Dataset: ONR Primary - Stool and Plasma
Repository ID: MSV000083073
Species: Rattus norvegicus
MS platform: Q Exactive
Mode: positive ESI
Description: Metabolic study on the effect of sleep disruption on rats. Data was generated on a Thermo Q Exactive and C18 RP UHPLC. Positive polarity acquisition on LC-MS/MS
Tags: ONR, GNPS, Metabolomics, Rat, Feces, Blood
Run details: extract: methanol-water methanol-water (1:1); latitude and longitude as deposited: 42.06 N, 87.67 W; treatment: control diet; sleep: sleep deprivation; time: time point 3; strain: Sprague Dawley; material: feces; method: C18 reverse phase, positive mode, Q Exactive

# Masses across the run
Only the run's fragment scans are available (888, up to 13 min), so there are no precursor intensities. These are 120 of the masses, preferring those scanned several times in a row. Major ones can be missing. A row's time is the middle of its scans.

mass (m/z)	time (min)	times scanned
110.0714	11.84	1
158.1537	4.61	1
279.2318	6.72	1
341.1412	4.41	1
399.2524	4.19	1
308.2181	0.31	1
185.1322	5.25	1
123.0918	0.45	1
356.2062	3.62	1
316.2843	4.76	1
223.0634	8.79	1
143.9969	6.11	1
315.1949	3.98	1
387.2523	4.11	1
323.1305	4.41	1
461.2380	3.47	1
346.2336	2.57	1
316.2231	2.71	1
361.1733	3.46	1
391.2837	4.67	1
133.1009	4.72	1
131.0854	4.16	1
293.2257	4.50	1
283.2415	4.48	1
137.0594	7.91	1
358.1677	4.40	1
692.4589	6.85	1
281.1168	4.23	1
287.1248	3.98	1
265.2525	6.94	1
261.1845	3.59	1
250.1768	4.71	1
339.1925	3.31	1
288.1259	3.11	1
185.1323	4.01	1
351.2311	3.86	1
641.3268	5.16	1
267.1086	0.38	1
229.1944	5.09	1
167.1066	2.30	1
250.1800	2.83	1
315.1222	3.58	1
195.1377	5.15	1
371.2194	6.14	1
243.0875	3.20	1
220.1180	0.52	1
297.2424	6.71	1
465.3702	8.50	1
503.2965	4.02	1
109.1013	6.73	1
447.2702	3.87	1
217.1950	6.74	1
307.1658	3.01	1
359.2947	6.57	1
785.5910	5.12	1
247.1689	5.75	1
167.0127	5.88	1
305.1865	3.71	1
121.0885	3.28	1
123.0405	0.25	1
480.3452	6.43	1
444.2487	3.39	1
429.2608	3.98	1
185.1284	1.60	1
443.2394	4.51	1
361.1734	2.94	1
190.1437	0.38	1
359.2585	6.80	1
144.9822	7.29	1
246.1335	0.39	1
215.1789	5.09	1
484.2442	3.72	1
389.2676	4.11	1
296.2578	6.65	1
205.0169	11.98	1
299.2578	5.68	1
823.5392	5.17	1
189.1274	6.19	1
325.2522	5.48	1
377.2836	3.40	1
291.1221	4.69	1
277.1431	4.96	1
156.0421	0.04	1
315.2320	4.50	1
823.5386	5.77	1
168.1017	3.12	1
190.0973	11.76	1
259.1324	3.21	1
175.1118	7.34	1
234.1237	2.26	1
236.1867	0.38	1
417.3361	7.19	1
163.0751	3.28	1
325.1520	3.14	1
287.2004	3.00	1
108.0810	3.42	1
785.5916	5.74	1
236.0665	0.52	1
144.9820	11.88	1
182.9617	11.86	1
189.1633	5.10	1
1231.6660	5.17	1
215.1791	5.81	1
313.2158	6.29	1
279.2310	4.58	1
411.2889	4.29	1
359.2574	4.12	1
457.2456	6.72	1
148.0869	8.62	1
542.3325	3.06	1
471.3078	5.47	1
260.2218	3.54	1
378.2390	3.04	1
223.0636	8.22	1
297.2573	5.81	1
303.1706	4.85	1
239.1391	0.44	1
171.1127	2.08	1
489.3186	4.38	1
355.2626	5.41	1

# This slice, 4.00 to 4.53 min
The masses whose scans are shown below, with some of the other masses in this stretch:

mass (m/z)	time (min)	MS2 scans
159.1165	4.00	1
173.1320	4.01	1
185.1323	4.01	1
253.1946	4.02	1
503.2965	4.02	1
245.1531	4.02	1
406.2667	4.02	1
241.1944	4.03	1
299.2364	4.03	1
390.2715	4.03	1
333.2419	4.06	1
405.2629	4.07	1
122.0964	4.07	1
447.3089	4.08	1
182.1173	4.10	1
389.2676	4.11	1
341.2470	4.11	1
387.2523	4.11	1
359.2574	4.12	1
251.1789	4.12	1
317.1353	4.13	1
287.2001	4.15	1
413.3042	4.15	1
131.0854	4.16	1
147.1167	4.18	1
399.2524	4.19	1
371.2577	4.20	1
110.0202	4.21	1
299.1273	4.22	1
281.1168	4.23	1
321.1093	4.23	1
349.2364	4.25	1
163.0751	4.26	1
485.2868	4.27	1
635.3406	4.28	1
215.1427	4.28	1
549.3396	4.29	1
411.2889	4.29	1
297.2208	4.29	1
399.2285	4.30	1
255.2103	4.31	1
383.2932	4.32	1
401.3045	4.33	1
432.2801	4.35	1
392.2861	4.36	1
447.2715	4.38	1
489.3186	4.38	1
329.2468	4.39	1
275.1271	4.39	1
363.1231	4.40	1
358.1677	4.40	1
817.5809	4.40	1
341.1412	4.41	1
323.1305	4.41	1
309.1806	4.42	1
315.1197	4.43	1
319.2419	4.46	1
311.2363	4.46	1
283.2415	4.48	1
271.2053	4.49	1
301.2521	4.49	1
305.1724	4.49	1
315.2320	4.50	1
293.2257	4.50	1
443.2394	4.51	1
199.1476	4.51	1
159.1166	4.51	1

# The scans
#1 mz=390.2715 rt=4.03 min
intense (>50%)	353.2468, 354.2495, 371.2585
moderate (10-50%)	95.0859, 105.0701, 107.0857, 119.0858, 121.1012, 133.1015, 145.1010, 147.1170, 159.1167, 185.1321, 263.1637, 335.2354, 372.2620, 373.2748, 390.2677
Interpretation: Ion formula C24H37O4+; adduct and structure open. Confidence 0.95. Class: Steroids and steroid derivatives. What was isolated is the M+1 isotope of that ion.

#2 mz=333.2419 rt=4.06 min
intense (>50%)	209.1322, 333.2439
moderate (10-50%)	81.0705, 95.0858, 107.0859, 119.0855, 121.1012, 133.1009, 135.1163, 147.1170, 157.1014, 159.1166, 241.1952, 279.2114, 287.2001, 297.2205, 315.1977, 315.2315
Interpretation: Likely formula C21H32O3 ([M+H]+, ion C21H33O3+). Confidence 0.75.
Chance of each structure for C21H32O3 [M+H]+: 21-Hydroxypregnenolone, CC12CCC(O)CC1=CCC1C2CCC2(C)C(C(=O)CO)CCC12 (6%); 7alpha-hydroxypregnenolone, CC(=O)C1CCC2C3C(O)C=C4CC(O)CCC4(C)C3CCC12C (5%); C#CC1(O)CCC2C3CCC4CC(O)C(O)CC4(C)C3CCC21C (4%); something else (85%)
Peak formulas, by exact mass: m/z 333.2439 C21H33O3+ precursor; m/z 315.2315 C21H31O2+ loss of H2O; m/z 297.2205 C21H29O+ loss of 2 H2O; m/z 287.2001 C19H27O2+ loss of C2H6O; m/z 279.2114 C21H27+ loss of 3 H2O; m/z 241.1952 C18H25+ loss of C3H8O3; m/z 159.1166 C12H15+; m/z 157.1014 C12H13+; m/z 147.1170 C11H15+; m/z 135.1163 C10H15+; m/z 133.1009 C10H13+; m/z 121.1012 C9H13+; m/z 119.0855 C9H11+; m/z 107.0859 C8H11+; m/z 95.0858 C7H11+; m/z 81.0705 C6H9+

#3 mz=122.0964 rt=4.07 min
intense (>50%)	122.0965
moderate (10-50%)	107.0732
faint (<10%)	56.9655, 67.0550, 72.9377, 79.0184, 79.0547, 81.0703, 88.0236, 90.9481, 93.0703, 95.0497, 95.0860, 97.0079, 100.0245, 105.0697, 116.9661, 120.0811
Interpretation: Ion formula C8H12N+; adduct and structure open.

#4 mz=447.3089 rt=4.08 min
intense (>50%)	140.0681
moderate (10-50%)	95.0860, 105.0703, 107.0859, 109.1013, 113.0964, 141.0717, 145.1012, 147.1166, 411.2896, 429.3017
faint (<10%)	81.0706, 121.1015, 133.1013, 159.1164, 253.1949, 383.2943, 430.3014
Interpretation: Ion formula C27H43O5+; adduct and structure open. Confidence 0.98.
Peak formulas, by exact mass: m/z 429.3017 C27H41O4+ loss of H2O; m/z 411.2896 C27H39O3+ loss of 2 H2O; m/z 383.2943 C26H39O2+ loss of CH2O2 + H2O; m/z 253.1949 C19H25+; m/z 159.1164 C12H15+; m/z 147.1166 C11H15+; m/z 145.1012 C11H13+; m/z 133.1013 C10H13+; m/z 121.1015 C9H13+; m/z 113.0964 C7H13O+; m/z 109.1013 C8H13+; m/z 107.0859 C8H11+; m/z 105.0703 C8H9+; m/z 95.0860 C7H11+; m/z 81.0706 C6H9+

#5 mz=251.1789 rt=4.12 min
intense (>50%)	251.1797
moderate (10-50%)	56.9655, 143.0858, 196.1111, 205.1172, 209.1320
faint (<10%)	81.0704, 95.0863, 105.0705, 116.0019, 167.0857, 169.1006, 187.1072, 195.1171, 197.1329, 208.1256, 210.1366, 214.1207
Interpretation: Ion formula probably C19H23+. Confidence 0.53.
Peak formulas, by exact mass: m/z 251.1797 C19H23+ precursor; m/z 209.1320 C16H17+ loss of C3H6; m/z 208.1256 C16H16+•; m/z 197.1329 C15H17+ loss of C4H6; m/z 195.1171 C15H15+ loss of C4H8; m/z 169.1006 C13H13+ loss of C6H10; m/z 167.0857 C13H11+ loss of C6H12; m/z 143.0858 C11H11+; m/z 105.0705 C8H9+; m/z 95.0863 C7H11+; m/z 81.0704 C6H9+

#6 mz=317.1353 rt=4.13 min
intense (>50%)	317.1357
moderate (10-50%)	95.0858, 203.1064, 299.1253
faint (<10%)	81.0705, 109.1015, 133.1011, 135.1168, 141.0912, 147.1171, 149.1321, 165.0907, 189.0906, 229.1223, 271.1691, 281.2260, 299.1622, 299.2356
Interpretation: Likely formula C16H22O5 ([M+Na]+, ion C16H22NaO5+). Confidence 0.85.
Peak formulas, by exact mass: m/z 317.1357 C16H22NaO5+ precursor; m/z 299.1253 C16H20NaO4+ loss of H2O; m/z 229.1223 C15H17O2+; m/z 203.1064 C13H15O2+; m/z 189.0906 C12H13O2+; m/z 165.0907 C10H13O2+; m/z 149.1321 C11H17+; m/z 147.1171 C11H15+; m/z 141.0912 C8H13O2+; m/z 135.1168 C10H15+; m/z 133.1011 C10H13+; m/z 109.1015 C8H13+; m/z 95.0858 C7H11+; m/z 81.0705 C6H9+

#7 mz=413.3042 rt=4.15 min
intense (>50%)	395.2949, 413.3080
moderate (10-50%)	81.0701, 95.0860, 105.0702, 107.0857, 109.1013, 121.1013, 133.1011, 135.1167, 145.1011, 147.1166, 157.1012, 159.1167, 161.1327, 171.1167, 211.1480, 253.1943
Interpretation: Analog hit: Elemonic acid | CC(C)=CCCC(C(=O)O)C1CCC2(C)C3=C(CCC12C)C1(C)CCC(=O)C(C)(C)C1CC3 | [M+H]+ | delta -42.0470 | -C3H6. Likely C27H40O3, observed as [M+H]+. The scaffold is a hypothesis.
Peak formulas, by exact mass: m/z 413.3080 C27H41O3+ precursor; m/z 395.2949 C27H39O2+ loss of H2O; m/z 253.1943 C19H25+; m/z 171.1167 C13H15+; m/z 161.1327 C12H17+; m/z 159.1167 C12H15+; m/z 157.1012 C12H13+; m/z 147.1166 C11H15+; m/z 145.1011 C11H13+; m/z 135.1167 C10H15+; m/z 133.1011 C10H13+; m/z 121.1013 C9H13+; m/z 109.1013 C8H13+; m/z 107.0857 C8H11+; m/z 105.0702 C8H9+; m/z 95.0860 C7H11+; m/z 81.0701 C6H9+

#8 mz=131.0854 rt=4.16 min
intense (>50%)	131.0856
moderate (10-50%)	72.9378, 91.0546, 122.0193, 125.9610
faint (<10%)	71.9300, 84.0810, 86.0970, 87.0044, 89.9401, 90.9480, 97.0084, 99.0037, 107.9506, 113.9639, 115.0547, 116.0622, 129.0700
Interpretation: Fragments with one fitting formula: 129.0700 C10H9+, 115.0547 C9H7+, 91.0546 C7H7+. Often a marker: 91.0546 (benzyl or tropylium); isomers are possible.

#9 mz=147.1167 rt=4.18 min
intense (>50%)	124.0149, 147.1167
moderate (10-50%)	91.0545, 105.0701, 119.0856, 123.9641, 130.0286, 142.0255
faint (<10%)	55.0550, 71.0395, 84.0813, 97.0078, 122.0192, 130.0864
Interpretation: Ion formula C11H15+; adduct and structure open. This scan alone may not settle the call.

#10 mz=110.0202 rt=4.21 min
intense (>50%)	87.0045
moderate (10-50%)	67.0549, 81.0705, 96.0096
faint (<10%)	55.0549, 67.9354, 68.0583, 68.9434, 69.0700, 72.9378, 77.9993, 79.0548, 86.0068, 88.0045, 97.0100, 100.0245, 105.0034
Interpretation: Likely inorganic or metal-containing ion. This scan alone may not settle the call. Confidence 0.90.

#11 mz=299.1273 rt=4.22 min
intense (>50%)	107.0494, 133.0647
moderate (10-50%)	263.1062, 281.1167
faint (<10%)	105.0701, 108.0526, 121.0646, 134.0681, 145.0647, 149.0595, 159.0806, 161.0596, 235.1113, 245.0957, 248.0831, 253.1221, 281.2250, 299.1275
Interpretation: Neutral formula C18H18O4 ([M+H]+); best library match Enterolactone, SMILES O=C1OCC(Cc2cccc(O)c2)C1Cc1cccc(O)c1.
Peak formulas, by exact mass: m/z 299.1275 C18H19O4+ precursor; m/z 281.1167 C18H17O3+ loss of H2O; m/z 263.1062 C18H15O2+ loss of 2 H2O; m/z 253.1221 C17H17O2+ loss of CH2O2; m/z 245.0957 C18H13O+ loss of 3 H2O; m/z 235.1113 C17H15O+ loss of CH2O2 + H2O; m/z 161.0596 C10H9O2+; m/z 159.0806 C11H11O+; m/z 149.0595 C9H9O2+; m/z 145.0647 C10H9O+; m/z 133.0647 C9H9O+; m/z 121.0646 C8H9O+; m/z 107.0494 C7H7O+ (*Cc1cccc(O)c1); m/z 105.0701 C8H9+

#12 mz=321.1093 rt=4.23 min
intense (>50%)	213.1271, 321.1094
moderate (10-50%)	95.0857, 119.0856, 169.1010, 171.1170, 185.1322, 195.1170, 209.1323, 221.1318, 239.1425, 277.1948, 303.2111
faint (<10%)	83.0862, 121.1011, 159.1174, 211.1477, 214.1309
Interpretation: Comes out with scan 11, and together they fit one molecule, C18H18O4, as [M+H]+ there and [M+Na]+ here. Likely Enterolactone, O=C1OCC(Cc2cccc(O)c2)C1Cc1cccc(O)c1 (C18H18O4, [M+Na]+). This ion alone may not settle the call. Confidence 0.70.
Peak formulas, by exact mass: m/z 321.1094 C18H18NaO4+ precursor; m/z 213.1271 C15H17O+; m/z 209.1323 C16H17+; m/z 195.1170 C15H15+; m/z 185.1322 C14H17+; m/z 171.1170 C13H15+; m/z 169.1010 C13H13+; m/z 159.1174 C12H15+; m/z 121.1011 C9H13+; m/z 119.0856 C9H11+; m/z 95.0857 C7H11+; m/z 83.0862 C6H11+

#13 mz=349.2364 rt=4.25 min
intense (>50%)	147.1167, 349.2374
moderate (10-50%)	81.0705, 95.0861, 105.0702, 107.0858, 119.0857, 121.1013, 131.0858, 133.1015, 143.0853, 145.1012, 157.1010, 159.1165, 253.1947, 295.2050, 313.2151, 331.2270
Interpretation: Tentatively Alfadolone, CC12CC(=O)C3C(CCC4CC(O)CCC43C)C1CCC2C(=O)CO or a related isomer (C21H32O4, [M+H]+). Confidence 0.68.
Chance of each structure for C21H32O4 [M+H]+: Alfadolone, CC12CC(=O)C3C(CCC4CC(O)CCC43C)C1CCC2C(=O)CO (23%); CC(=O)C1(O)CCC2C3CCC4CC(O)CCC4(C)C3C(=O)CC21C (20%); CC(=O)C1CCC2C3CCC4CC(O)C(O)CC4(C)C3C(=O)CC12C (7%); something else (50%)
Peak formulas, by exact mass: m/z 349.2374 C21H33O4+ precursor; m/z 331.2270 C21H31O3+ loss of H2O; m/z 313.2151 C21H29O2+ loss of 2 H2O; m/z 295.2050 C21H27O+ loss of 3 H2O; m/z 253.1947 C19H25+; m/z 159.1165 C12H15+; m/z 157.1010 C12H13+; m/z 147.1167 C11H15+; m/z 145.1012 C11H13+; m/z 143.0853 C11H11+; m/z 133.1015 C10H13+; m/z 131.0858 C10H11+; m/z 121.1013 C9H13+; m/z 119.0857 C9H11+; m/z 107.0858 C8H11+; m/z 105.0702 C8H9+; m/z 95.0861 C7H11+; m/z 81.0705 C6H9+

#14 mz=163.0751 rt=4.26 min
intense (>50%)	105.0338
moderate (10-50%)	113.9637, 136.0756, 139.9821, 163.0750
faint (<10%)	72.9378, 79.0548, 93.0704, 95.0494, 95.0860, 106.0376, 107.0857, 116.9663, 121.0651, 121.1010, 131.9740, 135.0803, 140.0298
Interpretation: Likely formula C10H10O2 ([M+H]+, ion C10H11O2+). Confidence 0.89.
Chance of each structure for C10H10O2 [M+H]+: Allyl benzoate, C=CCOC(=O)c1ccccc1 (32%); 3-methyl-2,4-benzodioxepine, CC1OC=c2ccccc2=CO1 (17%); Benzoylacetone, CC(=O)CC(=O)c1ccccc1 (15%); something else (36%)
Peak formulas, by exact mass: m/z 163.0750 C10H11O2+ precursor; m/z 135.0803 C9H11O+ loss of CO; m/z 107.0857 C8H11+ loss of C2O2; m/z 105.0338 C7H5O+ loss of C3H6O; m/z 93.0704 C7H9+ loss of C3H2O2; m/z 79.0548 C6H7+ loss of C4H4O2

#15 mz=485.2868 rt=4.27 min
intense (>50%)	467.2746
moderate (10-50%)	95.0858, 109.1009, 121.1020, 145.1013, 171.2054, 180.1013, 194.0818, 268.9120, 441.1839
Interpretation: Fragments with one fitting formula: 145.1013 C11H13+, 121.1020 C9H13+, 109.1009 C8H13+, 95.0858 C7H11+. Ranked ion formulas (unconfirmed): C24H41N2O8+ 0.43.

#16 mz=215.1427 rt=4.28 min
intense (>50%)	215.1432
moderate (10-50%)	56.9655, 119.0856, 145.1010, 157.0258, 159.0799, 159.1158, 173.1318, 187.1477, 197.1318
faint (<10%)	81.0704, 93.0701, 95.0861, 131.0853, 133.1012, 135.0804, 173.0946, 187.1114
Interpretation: Ion formula C15H19O+; adduct and structure open. Confidence 1.00.
Chance of each structure for C15H20O2 [M+H-H2O]+: C=C1C(=O)OC2CC3(C)CCCC(=C)C3CC12 (26%); Frullanolide, C=C1C(=O)OC2C3=C(C)CCCC3(C)CCC12 (5%); something else (69%)
Peak formulas, by exact mass: m/z 215.1432 C15H19O+ precursor; m/z 197.1318 C15H17+ loss of H2O; m/z 187.1477 C14H19+ loss of CO; m/z 187.1114 C13H15O+ loss of C2H4; m/z 173.1318 C13H17+ loss of C2H2O; m/z 159.0799 C11H11O+ loss of C4H8; m/z 145.1010 C11H13+ loss of C4H6O; m/z 135.0804 C9H11O+ loss of C6H8; m/z 133.1012 C10H13+ loss of C5H6O; m/z 131.0853 C10H11+ loss of C5H8O; m/z 119.0856 C9H11+ loss of C6H8O; m/z 95.0861 C7H11+; m/z 93.0701 C7H9+; m/z 81.0704 C6H9+

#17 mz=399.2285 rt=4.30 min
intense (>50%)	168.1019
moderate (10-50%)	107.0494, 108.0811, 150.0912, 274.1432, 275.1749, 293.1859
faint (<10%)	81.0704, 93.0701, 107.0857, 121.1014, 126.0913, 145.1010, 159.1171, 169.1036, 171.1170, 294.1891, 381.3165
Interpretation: Likely formula C23H30N2O4 ([M+H]+, ion C23H31N2O4+). Confidence 0.82.
Peak formulas, by exact mass: m/z 293.1859 C16H25N2O3+; m/z 275.1749 C16H23N2O2+; m/z 274.1432 C16H20NO3+; m/z 171.1170 C13H15+; m/z 168.1019 C9H14NO2+; m/z 159.1171 C12H15+; m/z 150.0912 C9H12NO+; m/z 145.1010 C11H13+; m/z 126.0913 C7H12NO+; m/z 121.1014 C9H13+; m/z 108.0811 C7H10N+; m/z 107.0857 C8H11+; m/z 107.0494 C7H7O+; m/z 93.0701 C7H9+; m/z 81.0704 C6H9+

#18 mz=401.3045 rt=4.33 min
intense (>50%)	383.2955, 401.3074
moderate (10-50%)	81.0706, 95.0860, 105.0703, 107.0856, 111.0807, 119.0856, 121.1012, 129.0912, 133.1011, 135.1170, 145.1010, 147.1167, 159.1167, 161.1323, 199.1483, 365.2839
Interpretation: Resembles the [M+H-2H2O]+ spectrum of Muricholic acid (CC(CCC(=O)O)C1CCC2C3C(O)C(O)C4CC(O)CCC4(C)C3CCC12C, m/z 373.2737); the precursor differs by +C2H4. Ion formula C26H41O3+. Treat the relationship as a lead only.
Peak formulas, by exact mass: m/z 401.3074 C26H41O3+ precursor; m/z 383.2955 C26H39O2+ loss of H2O; m/z 365.2839 C26H37O+ loss of 2 H2O; m/z 199.1483 C15H19+; m/z 161.1323 C12H17+; m/z 159.1167 C12H15+; m/z 147.1167 C11H15+; m/z 145.1010 C11H13+; m/z 135.1170 C10H15+; m/z 133.1011 C10H13+; m/z 129.0912 C7H13O2+; m/z 121.1012 C9H13+; m/z 119.0856 C9H11+; m/z 107.0856 C8H11+; m/z 105.0703 C8H9+; m/z 95.0860 C7H11+; m/z 81.0706 C6H9+

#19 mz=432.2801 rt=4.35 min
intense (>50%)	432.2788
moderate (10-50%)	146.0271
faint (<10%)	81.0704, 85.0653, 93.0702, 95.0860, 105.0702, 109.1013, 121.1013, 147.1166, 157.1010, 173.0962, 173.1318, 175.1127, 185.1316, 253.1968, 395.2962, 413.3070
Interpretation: Ion formula probably C24H40NaO5+. What was isolated is the M+1 isotope of that ion. Confidence 0.72.

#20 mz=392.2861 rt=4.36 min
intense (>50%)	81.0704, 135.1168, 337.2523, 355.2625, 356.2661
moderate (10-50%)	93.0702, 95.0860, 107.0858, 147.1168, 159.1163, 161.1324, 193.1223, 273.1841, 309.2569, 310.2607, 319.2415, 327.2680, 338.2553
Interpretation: [M+H]+ of C24H38O4; probably 12-Ketolithocholic acid, CC(CCC(=O)O)C1CCC2C3CCC4CC(O)CCC4(C)C3CC(=O)C12C or a near isomer. What was isolated is the M+1 isotope of that ion. Confidence 0.78.

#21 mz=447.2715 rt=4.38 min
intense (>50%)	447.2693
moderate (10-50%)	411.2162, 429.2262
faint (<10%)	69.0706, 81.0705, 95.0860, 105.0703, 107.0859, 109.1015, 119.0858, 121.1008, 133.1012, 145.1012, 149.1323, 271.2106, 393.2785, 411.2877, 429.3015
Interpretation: Likely formula C24H40O6 ([M+Na]+, ion C24H40NaO6+). Confidence 0.91. Class: Steroids and steroid derivatives. This scan alone may not settle the call.
Peak formulas, by exact mass: m/z 447.2693 C24H40NaO6+ precursor; m/z 149.1323 C11H17+; m/z 145.1012 C11H13+; m/z 133.1012 C10H13+; m/z 121.1008 C9H13+; m/z 119.0858 C9H11+; m/z 109.1015 C8H13+; m/z 107.0859 C8H11+; m/z 105.0703 C8H9+; m/z 95.0860 C7H11+; m/z 81.0705 C6H9+; m/z 69.0706 C5H9+

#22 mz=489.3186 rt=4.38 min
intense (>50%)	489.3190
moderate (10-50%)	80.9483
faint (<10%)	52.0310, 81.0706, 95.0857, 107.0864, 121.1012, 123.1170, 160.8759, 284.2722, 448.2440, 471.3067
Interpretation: Likely formula C27H46O6 ([M+Na]+, ion C27H46NaO6+).

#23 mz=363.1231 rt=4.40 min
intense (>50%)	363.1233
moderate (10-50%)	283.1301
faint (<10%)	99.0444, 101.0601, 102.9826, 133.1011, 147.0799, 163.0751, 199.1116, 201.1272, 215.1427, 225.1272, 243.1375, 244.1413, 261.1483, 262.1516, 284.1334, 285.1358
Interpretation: Likely formula C17H24O5S ([M+Na]+, ion C17H24NaO5S+). This ion alone may not settle the call. Confidence 0.90.
Peak formulas, by exact mass: m/z 363.1233 C17H24NaO5S+ precursor; m/z 283.1301 C16H20NaO3+ loss of CH4O2S; m/z 261.1483 C16H21O3+; m/z 243.1375 C16H19O2+; m/z 215.1427 C15H19O+; m/z 199.1116 C14H15O+; m/z 102.9826 CH4NaO2S+; m/z 101.0601 C5H9O2+; m/z 99.0444 C5H7O2+

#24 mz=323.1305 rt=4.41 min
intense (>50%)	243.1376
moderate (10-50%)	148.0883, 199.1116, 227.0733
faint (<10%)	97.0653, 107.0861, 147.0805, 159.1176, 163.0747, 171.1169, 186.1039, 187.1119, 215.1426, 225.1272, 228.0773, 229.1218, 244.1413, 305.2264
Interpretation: Ranked ion formulas (unconfirmed): C17H23O4S+ 0.71. Under C17H23O4S+: fragments: 243.1376 C16H19O2+, 227.0733 C11H15O3S+, 225.1272 C16H17O+, 215.1426 C15H19O+, 199.1116 C14H15O+, 171.1169 C13H15+, 163.0747 C10H11O2+, 147.0805 C10H11O+.

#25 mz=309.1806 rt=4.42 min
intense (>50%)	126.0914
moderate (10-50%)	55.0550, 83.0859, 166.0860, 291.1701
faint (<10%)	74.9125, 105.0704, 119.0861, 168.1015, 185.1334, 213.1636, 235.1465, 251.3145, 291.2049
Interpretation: Ion formula probably C19H26NaO2+. This ion alone may not settle the call.

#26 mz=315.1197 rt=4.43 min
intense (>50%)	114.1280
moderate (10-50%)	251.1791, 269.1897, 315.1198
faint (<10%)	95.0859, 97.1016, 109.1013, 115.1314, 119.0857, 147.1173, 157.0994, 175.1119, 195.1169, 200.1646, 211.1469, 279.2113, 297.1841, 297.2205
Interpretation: Ion formula probably C16H20NaO5+. This ion alone may not settle the call. Some main peaks are unassigned, so the spectrum may be mixed.

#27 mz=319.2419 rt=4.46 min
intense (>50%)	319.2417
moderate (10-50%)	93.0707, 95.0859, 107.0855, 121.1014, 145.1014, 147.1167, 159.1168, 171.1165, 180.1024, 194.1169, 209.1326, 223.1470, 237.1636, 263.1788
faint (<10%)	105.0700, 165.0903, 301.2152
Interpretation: Ion formula probably C24H31+. This scan alone may not settle the call. Confidence 0.75.
Peak formulas, by exact mass: m/z 319.2417 C24H31+ precursor; m/z 263.1788 C20H23+ loss of C4H8; m/z 237.1636 C18H21+ loss of C6H10; m/z 209.1326 C16H17+; m/z 171.1165 C13H15+; m/z 159.1168 C12H15+; m/z 147.1167 C11H15+; m/z 145.1014 C11H13+; m/z 121.1014 C9H13+; m/z 107.0855 C8H11+; m/z 105.0700 C8H9+; m/z 95.0859 C7H11+; m/z 93.0707 C7H9+

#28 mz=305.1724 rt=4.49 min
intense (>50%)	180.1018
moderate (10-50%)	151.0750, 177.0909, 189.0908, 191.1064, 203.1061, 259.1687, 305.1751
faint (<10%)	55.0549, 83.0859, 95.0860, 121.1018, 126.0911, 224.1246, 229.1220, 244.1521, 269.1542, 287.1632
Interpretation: Ion formula probably C18H25O4+. Confidence 0.76.
Peak formulas, by exact mass: m/z 305.1751 C18H25O4+ precursor; m/z 287.1632 C18H23O3+ loss of H2O; m/z 269.1542 C18H21O2+ loss of 2 H2O; m/z 259.1687 C17H23O2+ loss of CH2O2; m/z 229.1220 C15H17O2+ loss of C3H8O2; m/z 203.1061 C13H15O2+; m/z 191.1064 C12H15O2+; m/z 189.0908 C12H13O2+; m/z 177.0909 C11H13O2+; m/z 151.0750 C9H11O2+; m/z 121.1018 C9H13+; m/z 95.0860 C7H11+; m/z 83.0859 C6H11+; m/z 55.0549 C4H7+

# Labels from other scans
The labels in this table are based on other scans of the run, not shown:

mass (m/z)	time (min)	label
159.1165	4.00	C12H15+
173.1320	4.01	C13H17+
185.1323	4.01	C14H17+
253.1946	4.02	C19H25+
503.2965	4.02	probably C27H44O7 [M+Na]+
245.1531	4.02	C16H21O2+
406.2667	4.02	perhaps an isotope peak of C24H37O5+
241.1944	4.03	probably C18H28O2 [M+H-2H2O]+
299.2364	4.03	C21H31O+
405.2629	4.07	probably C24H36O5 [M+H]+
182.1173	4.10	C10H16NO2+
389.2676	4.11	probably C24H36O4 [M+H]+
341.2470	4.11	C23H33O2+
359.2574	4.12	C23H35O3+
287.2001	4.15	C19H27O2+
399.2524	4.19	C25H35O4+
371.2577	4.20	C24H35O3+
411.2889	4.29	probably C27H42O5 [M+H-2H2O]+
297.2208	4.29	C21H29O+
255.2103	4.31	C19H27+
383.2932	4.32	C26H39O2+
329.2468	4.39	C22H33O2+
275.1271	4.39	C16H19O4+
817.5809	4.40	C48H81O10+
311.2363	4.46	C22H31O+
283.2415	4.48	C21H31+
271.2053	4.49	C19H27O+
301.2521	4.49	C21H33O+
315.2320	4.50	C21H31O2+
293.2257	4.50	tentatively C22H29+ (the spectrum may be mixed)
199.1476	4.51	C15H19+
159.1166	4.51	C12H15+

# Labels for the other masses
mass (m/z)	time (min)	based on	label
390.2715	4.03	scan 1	perhaps an isotope peak of C24H37O4+
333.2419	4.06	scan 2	probably C21H32O3 [M+H]+
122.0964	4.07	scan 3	probably C8H12N+
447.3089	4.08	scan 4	C27H43O5+
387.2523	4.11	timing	probably [M+H-H2O]+ of the molecule that gives 405.2629 (C24H36O5)
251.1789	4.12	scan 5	tentatively C19H23+
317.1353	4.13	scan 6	probably C16H22O5 [M+Na]+
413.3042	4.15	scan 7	probably C27H40O3 [M+H]+
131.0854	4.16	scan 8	unknown
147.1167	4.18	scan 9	probably C11H15+
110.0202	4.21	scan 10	probably an inorganic or metal-containing ion
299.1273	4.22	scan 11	putatively Enterolactone, C18H18O4 [M+H]+
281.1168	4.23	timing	probably [M+H-H2O]+ of the molecule that gives 299.1273 (putatively Enterolactone)
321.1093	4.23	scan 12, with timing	probably [M+Na]+ of the molecule that gives 299.1273 (putatively Enterolactone)
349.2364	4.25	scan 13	tentatively Alfadolone or an isomer, C21H32O4 [M+H]+
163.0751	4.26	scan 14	probably C10H10O2 [M+H]+
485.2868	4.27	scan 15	unknown
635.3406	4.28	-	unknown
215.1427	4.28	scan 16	C15H19O+
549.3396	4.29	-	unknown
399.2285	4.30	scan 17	probably C23H30N2O4 [M+H]+
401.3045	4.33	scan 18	C26H41O3+
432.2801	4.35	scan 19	perhaps an isotope peak of C24H40NaO5+
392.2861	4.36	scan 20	perhaps an isotope peak of C24H39O4+
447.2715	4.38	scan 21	probably C24H40O6 [M+Na]+
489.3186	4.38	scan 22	probably C27H46O6 [M+Na]+
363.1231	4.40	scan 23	probably C17H24O5S [M+Na]+
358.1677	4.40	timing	probably [M+NH4]+ of the molecule that gives 363.1231 (C17H24O5S)
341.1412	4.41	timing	probably [M+H]+ of the molecule that gives 363.1231 (C17H24O5S)
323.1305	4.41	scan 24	unknown
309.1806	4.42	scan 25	tentatively C19H26NaO2+
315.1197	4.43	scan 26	tentatively C16H20NaO5+ (the spectrum may be mixed)
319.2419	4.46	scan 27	tentatively C24H31+
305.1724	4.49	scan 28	tentatively C18H25O4+
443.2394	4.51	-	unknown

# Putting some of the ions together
- At 4.07 min, 2 masses probably come from one molecule, C24H36O5: 405.2629 [M+H]+ and 387.2523 [M+H-H2O]+.
- At 4.22 min, 3 masses probably come from one molecule, putatively Enterolactone (C18H18O4): 299.1273 [M+H]+, 321.1093 [M+Na]+ and 281.1168 [M+H-H2O]+.
- At 4.40 min, 3 masses probably come from one molecule, C17H24O5S: 363.1231 [M+Na]+, 341.1412 [M+H]+ and 358.1677 [M+NH4]+.